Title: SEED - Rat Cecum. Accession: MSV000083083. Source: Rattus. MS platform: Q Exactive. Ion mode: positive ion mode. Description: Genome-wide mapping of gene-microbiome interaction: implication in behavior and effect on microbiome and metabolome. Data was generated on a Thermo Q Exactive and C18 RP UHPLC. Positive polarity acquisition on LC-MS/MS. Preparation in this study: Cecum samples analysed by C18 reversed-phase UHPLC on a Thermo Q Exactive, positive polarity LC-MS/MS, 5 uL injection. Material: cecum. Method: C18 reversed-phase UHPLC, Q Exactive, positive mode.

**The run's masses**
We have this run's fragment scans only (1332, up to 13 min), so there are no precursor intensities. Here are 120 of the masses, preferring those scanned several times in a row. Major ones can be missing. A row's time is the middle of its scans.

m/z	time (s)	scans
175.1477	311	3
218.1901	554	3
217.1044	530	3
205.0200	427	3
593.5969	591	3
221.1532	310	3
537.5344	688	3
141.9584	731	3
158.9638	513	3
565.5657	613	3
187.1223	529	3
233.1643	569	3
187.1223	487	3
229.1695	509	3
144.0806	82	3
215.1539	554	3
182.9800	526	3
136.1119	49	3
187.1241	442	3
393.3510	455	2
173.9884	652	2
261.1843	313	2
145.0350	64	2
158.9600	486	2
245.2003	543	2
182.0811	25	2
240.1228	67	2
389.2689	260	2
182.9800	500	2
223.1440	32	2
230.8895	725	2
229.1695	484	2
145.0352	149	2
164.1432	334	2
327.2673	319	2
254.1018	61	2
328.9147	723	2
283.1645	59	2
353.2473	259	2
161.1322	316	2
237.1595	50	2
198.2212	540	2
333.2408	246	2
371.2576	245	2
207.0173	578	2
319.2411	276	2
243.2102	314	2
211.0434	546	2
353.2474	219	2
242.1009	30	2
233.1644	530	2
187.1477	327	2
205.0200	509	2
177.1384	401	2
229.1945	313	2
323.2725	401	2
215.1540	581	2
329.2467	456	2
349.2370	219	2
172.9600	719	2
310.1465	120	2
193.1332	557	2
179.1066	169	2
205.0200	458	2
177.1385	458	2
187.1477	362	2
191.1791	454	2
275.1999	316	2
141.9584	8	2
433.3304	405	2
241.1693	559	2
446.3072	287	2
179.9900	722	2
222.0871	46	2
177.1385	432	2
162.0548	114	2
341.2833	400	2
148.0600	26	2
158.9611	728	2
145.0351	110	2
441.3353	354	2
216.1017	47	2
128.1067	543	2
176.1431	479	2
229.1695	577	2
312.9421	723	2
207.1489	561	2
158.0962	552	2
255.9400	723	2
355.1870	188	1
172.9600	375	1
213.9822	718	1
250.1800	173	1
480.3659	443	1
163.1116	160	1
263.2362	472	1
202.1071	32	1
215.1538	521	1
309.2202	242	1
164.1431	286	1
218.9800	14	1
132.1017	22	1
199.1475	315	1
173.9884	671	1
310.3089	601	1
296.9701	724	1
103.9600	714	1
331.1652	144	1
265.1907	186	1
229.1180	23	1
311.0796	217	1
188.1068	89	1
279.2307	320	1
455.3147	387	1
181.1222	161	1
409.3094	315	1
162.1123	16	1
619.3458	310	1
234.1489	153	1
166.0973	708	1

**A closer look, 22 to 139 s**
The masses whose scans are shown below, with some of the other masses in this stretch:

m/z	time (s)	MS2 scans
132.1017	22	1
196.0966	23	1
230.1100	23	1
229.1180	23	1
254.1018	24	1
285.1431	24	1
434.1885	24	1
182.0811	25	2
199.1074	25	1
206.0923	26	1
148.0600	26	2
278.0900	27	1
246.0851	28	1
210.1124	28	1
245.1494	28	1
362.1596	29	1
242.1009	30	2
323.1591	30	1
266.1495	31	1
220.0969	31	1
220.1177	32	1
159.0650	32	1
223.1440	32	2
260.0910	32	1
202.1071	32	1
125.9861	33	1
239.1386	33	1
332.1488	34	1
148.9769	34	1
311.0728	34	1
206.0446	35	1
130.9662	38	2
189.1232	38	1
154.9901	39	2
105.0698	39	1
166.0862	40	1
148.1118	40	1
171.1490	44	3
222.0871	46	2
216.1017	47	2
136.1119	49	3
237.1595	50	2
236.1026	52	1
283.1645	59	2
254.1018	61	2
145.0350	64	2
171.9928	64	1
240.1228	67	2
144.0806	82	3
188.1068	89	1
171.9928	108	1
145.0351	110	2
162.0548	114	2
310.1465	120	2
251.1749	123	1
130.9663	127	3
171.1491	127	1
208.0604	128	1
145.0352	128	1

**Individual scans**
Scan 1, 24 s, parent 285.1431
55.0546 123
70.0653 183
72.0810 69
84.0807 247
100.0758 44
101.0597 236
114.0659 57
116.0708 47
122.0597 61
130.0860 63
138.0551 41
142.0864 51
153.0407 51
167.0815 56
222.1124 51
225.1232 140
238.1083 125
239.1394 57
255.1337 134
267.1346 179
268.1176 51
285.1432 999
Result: Tentative composition C13H21N2O5+.
Peak assignments:
- m/z 55.0546 C4H7+
- m/z 70.0653 C4H8N+
- m/z 72.0810 C4H10N+
- m/z 84.0807 C5H10N+
- m/z 100.0758 C5H10NO+ (C8H11NO4 lost)
- m/z 101.0597 C5H9O2+ (C8H12N2O3 lost)
- m/z 116.0708 C5H10NO2+ (C8H11NO3 lost)
- m/z 122.0597 C7H8NO+ (C6H13NO4 lost)
- m/z 130.0860 C6H12NO2+ (C7H9NO3 lost)
- m/z 138.0551 C7H8NO2+ (C6H13NO3 lost)
- m/z 142.0864 C7H12NO2+ (C6H9NO3 lost)
- m/z 167.0815 C8H11N2O2+ (C5H10O3 lost)
- m/z 222.1124 C12H16NO3+ (CH5NO2 lost)
- m/z 225.1232 C11H17N2O3+ (C2H4O2 lost)
- m/z 239.1394 C12H19N2O3+ (CH2O2 lost)
- m/z 255.1337 C12H19N2O4+ (CH2O lost)
- m/z 267.1346 C13H19N2O4+ (H2O lost)
- m/z 268.1176 C13H18NO5+ (NH3 lost)
- m/z 285.1432 C13H21N2O5+ (precursor)

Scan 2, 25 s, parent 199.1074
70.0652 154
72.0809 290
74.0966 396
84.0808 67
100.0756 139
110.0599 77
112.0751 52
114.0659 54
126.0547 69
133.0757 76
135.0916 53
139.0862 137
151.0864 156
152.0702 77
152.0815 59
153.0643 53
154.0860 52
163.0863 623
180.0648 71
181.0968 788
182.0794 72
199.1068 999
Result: Ion formula C9H15N2O3+; adduct and structure open.
Peak assignments:
- m/z 70.0652 C4H8N+ (C5H7NO3 lost)
- m/z 72.0809 C4H10N+ (C5H5NO3 lost)
- m/z 74.0966 C4H12N+ (C5H3NO3 lost)
- m/z 84.0808 C5H10N+ (C4H5NO3 lost)
- m/z 100.0756 C5H10NO+ (C4H5NO2 lost)
- m/z 110.0599 C6H8NO+ (C3H7NO2 lost)
- m/z 112.0751 C6H10NO+ (C3H5NO2 lost)
- m/z 126.0547 C6H8NO2+ (C3H7NO lost)
- m/z 133.0757 C8H9N2+
- m/z 135.0916 C8H11N2+ (CH2O2 + H2O lost)
- m/z 139.0862 C7H11N2O+ (C2H4O2 lost)
- m/z 151.0864 C8H11N2O+ (CH4O2 lost)
- m/z 152.0702 C8H10NO2+ (CH5NO lost)
- m/z 154.0860 C8H12NO2+ (CH3NO lost)
- m/z 163.0863 C9H11N2O+ (2 H2O lost)
- m/z 181.0968 C9H13N2O2+ (H2O lost)
- m/z 199.1068 C9H15N2O3+ (precursor)

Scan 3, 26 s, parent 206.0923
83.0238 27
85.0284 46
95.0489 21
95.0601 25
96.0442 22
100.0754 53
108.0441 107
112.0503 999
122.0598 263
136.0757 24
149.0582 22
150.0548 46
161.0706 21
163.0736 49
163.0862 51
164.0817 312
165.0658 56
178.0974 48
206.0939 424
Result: Tentative composition C10H12N3O2+.
Peak assignments:
- m/z 85.0284 C4H5O2+ (C6H7N3 lost)
- m/z 108.0441 C6H6NO+ (C4H6N2O lost)
- m/z 112.0503 C4H6N3O+ (C6H6O lost)
- m/z 122.0598 C7H8NO+ (C3H4N2O lost)
- m/z 150.0548 C8H8NO2+ (C2H4N2 lost)
- m/z 163.0862 C9H11N2O+ (HNCO lost)
- m/z 164.0817 C8H10N3O+ (C2H2O lost)
- m/z 165.0658 C8H9N2O2+ (C2H3N lost)
- m/z 178.0974 C9H12N3O+ (CO lost)
- m/z 206.0939 C10H12N3O2+ (precursor)

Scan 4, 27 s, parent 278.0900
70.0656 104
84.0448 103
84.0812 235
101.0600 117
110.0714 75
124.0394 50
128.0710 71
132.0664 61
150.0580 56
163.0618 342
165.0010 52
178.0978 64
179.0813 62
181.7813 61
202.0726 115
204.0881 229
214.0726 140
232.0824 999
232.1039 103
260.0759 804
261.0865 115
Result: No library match. No confident formula. Low-mass fragments fit 128.0710 C6H10NO2+, 101.0600 C5H9O2+, 84.0812 C5H10N+, 84.0448 C4H6NO+, 70.0656 C4H8N+.

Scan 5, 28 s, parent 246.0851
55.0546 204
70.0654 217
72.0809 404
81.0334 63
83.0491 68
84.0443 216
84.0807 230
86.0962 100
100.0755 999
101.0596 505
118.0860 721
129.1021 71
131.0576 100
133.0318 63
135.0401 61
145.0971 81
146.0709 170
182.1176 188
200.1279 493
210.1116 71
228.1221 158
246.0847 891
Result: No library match. No confident formula. Low-mass fragments fit 146.0709 C8H8N3+, 101.0596 C5H9O2+, 100.0755 C5H10NO+, 84.0807 C5H10N+, 84.0443 C4H6NO+, 83.0491 C5H7O+, 81.0334 C5H5O+, 72.0809 C4H10N+, 70.0654 C4H8N+, 55.0546 C4H7+.

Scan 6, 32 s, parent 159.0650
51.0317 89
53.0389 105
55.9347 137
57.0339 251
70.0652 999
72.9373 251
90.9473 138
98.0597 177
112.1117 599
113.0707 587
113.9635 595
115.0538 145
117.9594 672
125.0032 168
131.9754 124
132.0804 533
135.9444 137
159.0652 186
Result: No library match. No confident formula. Low-mass fragments fit 113.0707 C5H9N2O+, 98.0597 C5H8NO+, 57.0339 C3H5O+, 53.0389 C4H5+.

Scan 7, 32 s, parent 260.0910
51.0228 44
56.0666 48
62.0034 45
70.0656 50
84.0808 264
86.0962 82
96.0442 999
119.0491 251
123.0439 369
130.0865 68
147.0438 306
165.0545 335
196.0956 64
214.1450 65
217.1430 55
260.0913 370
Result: Likely formula C14H14NO4 ([M]+, ion C14H14NO4+).
Candidates for C14H14NO4 [M]+, with the chance of each:
- O=C(O)C(Cc1ccc(O)cc1)[n+]1cccc(O)c1 (in silico), p=22%
- not listed, p=78%
Peak assignments:
- m/z 51.0228 C4H3+
- m/z 62.0034 C4N+ (C10H14O4 lost)
- m/z 70.0656 C4H8N+ (C10H6O4 lost)
- m/z 96.0442 C5H6NO+ (C9H8O3 lost)
- m/z 119.0491 C8H7O+ (C6H7NO3 lost)
- m/z 123.0439 C7H7O2+ (C7H7NO2 lost)
- m/z 147.0438 C9H7O2+ (C5H7NO2 lost)
- m/z 165.0545 C9H9O3+ (C5H5NO lost)
- m/z 260.0913 C14H14NO4+ (precursor)

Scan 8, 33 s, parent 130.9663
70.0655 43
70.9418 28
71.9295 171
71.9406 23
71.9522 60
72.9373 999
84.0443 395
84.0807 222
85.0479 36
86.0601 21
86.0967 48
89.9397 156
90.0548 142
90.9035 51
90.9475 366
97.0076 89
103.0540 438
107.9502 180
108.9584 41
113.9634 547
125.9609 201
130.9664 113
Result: Reads as iron adduct ion (FeC2H5NO2+).

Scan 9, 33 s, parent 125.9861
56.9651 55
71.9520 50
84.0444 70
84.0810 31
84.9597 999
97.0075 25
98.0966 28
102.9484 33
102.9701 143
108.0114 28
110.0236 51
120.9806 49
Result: Reads as calcium adduct ion (CaC3H4NO2+).

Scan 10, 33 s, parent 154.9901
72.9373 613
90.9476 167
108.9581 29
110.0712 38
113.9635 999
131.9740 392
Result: Likely inorganic or metal-containing ion.

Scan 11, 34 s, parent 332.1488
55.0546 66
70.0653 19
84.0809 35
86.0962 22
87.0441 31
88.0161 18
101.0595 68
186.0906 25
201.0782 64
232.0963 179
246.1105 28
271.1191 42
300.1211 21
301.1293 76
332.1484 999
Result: Tentative composition C18H22NO5+. A better scan would help confirm this.
Candidates for C18H21NO5 [M+H]+, with the chance of each:
- Undulatine, COc1c2c(cc3c1OCO3)C13CCN(C2)C1CC(OC)C1OC13, p=24%
- not listed, p=76%
Peak assignments:
- m/z 55.0546 C4H7+
- m/z 70.0653 C4H8N+
- m/z 84.0809 C5H10N+
- m/z 86.0962 C5H12N+
- m/z 87.0441 C4H7O2+
- m/z 101.0595 C5H9O2+
- m/z 186.0906 C12H12NO+ (C6H10O4 lost)
- m/z 201.0782 C12H11NO2+•
- m/z 232.0963 C13H14NO3+ (C5H8O2 lost)
- m/z 271.1191 C16H17NO3+•
- m/z 301.1293 C17H19NO4+•
- m/z 332.1484 C18H22NO5+ (precursor)

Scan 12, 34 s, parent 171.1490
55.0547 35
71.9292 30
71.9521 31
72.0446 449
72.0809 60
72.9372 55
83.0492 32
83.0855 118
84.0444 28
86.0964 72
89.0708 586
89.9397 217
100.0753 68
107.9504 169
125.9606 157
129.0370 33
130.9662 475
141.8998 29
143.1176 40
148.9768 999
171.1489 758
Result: Tentative composition C9H19N2O+.

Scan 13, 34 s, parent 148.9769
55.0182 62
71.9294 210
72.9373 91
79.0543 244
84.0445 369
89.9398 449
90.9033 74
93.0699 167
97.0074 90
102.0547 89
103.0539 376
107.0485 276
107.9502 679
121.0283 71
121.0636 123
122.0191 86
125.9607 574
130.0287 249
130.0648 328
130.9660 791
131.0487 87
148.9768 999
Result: Reads as iron adduct ion (FeC2H7NO3+).

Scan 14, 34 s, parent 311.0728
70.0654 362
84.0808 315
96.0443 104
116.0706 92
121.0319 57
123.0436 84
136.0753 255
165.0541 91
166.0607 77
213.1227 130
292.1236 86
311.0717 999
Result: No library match. Candidate ion formulas, none certain: C10H19N2O5S2+ 0.32. Low-mass fragments fit 136.0753 C8H10NO+, 123.0436 C7H7O2+, 96.0443 C5H6NO+, 84.0808 C5H10N+, 70.0654 C4H8N+.

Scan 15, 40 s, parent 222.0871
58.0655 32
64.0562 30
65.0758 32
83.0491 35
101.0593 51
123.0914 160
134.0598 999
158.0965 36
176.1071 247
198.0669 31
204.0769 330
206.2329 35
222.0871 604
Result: Likely formula C10H11N3O3 ([M+H]+, ion C10H12N3O3+).
Peak assignments:
- m/z 101.0593 C5H9O2+ (C5H3N3O lost)
- m/z 123.0914 C7H11N2+ (C3HNO3 lost)
- m/z 134.0598 C8H8NO+ (C2H4N2O2 lost)
- m/z 204.0769 C10H10N3O2+ (H2O lost)
- m/z 222.0871 C10H12N3O3+ (precursor)

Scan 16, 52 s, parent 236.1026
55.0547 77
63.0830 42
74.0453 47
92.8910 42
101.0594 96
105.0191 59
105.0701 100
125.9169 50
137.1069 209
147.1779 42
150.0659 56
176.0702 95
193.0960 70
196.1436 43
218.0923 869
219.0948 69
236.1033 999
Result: Likely formula C11H13N3O3 ([M+H]+, ion C11H14N3O3+).
Peak assignments:
- m/z 55.0547 C4H7+ (C7H7N3O3 lost)
- m/z 101.0594 C5H9O2+ (C6H5N3O lost)
- m/z 105.0701 C8H9+ (C3H5N3O3 lost)
- m/z 137.1069 C8H13N2+ (C3HNO3 lost)
- m/z 150.0659 C7H8N3O+ (C4H6O2 lost)
- m/z 176.0702 C10H10NO2+ (CH4N2O lost)
- m/z 193.0960 C10H13N2O2+ (HNCO lost)
- m/z 218.0923 C11H12N3O2+ (H2O lost)
- m/z 236.1033 C11H14N3O3+ (precursor)

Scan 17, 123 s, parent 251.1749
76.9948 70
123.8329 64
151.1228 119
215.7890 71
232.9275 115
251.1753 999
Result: Tentative composition C14H23N2O2+.

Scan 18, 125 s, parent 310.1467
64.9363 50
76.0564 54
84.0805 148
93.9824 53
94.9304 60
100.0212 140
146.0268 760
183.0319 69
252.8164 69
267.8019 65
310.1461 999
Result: Tentative composition C16H24NO3S+. A better scan would help confirm this.
Candidates for C16H23NO3S [M+H]+, with the chance of each:
- CCC(C)(C)c1ccc(OCC2NC(C(=O)O)CS2)cc1, p=24%
- Cc1ccc(C(C)(C)C)c(OCC2NC(C(=O)O)CS2)c1, p=7%
- not listed, p=69%
Peak assignments:
- m/z 84.0805 C5H10N+
- m/z 100.0212 C4H6NS+
- m/z 146.0268 C5H8NO2S+ (C11H16O lost)
- m/z 310.1461 C16H24NO3S+ (precursor)

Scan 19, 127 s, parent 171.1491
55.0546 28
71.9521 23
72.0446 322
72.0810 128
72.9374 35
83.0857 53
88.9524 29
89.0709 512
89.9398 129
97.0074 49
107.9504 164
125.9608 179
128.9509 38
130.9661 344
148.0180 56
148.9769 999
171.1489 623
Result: Tentative composition C9H19N2O+. Some main peaks are unassigned, so the spectrum may be mixed.

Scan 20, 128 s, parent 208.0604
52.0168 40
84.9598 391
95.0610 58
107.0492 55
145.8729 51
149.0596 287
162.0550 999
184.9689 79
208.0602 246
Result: Likely formula C10H9NO4 ([M+H]+, ion C10H10NO4+).
Peak assignments:
- m/z 107.0492 C7H7O+ (C3H3NO3 lost)
- m/z 149.0596 C9H9O2+ (CHNO2 lost)
- m/z 162.0550 C9H8NO2+ (CH2O2 lost)
- m/z 208.0602 C10H10NO4+ (precursor)

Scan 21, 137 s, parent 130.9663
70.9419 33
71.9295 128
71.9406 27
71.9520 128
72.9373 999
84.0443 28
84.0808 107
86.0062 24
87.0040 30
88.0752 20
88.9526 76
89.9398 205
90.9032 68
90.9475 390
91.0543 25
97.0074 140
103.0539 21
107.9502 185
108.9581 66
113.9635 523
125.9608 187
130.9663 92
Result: Likely inorganic or metal-containing ion.

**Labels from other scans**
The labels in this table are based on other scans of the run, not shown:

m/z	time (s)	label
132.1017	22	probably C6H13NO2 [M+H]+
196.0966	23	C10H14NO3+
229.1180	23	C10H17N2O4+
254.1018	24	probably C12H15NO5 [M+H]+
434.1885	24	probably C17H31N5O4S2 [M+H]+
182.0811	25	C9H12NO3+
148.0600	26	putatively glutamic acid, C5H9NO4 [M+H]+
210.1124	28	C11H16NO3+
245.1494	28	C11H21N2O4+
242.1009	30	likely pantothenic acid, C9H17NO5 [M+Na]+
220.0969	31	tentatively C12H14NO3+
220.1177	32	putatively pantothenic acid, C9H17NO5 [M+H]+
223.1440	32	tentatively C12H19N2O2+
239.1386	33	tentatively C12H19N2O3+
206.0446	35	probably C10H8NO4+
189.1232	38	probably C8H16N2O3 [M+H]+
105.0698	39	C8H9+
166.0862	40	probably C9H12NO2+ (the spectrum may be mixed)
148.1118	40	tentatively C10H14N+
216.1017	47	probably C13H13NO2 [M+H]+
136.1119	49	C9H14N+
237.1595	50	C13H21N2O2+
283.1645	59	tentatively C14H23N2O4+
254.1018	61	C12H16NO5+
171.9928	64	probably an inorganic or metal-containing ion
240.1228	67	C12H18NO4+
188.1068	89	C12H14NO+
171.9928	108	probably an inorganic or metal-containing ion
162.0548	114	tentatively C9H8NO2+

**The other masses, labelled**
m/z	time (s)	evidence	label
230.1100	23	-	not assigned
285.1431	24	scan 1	tentatively C13H21N2O5+
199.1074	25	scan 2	C9H15N2O3+
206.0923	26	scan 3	tentatively C10H12N3O2+
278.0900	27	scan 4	not assigned
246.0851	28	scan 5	not assigned
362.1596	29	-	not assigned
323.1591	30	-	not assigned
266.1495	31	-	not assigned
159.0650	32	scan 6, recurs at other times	not assigned (perhaps background, or a peak's tail)
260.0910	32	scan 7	probably C14H14NO4 [M]+
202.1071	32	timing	probably [M+H-H2O]+ of the molecule that gives 220.1177 (putatively pantothenic acid)
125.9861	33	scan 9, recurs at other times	probably a calcium adduct ion (perhaps background, or a peak's tail)
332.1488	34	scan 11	tentatively C18H22NO5+
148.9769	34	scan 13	probably an iron adduct ion
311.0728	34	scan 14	not assigned
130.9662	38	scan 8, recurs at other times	probably an iron adduct ion (perhaps background, or a peak's tail)
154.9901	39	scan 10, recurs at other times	probably an inorganic or metal-containing ion (perhaps background, or a peak's tail)
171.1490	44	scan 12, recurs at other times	tentatively C9H19N2O+ (perhaps background, or a peak's tail)
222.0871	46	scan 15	probably C10H11N3O3 [M+H]+
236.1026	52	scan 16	probably C11H13N3O3 [M+H]+
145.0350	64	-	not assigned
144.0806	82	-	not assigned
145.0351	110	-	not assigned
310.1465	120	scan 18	tentatively C16H24NO3S+
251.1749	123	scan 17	tentatively C14H23N2O2+
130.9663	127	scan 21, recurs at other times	probably an inorganic or metal-containing ion (perhaps background, or a peak's tail)
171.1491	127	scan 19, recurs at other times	tentatively C9H19N2O+ (the spectrum may be mixed) (perhaps background, or a peak's tail)
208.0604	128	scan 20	probably C10H9NO4 [M+H]+
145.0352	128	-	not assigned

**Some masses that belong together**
- At 32 s, 2 masses probably come from one molecule, putatively pantothenic acid (C9H17NO5): 220.1177 [M+H]+ and 202.1071 [M+H-H2O]+.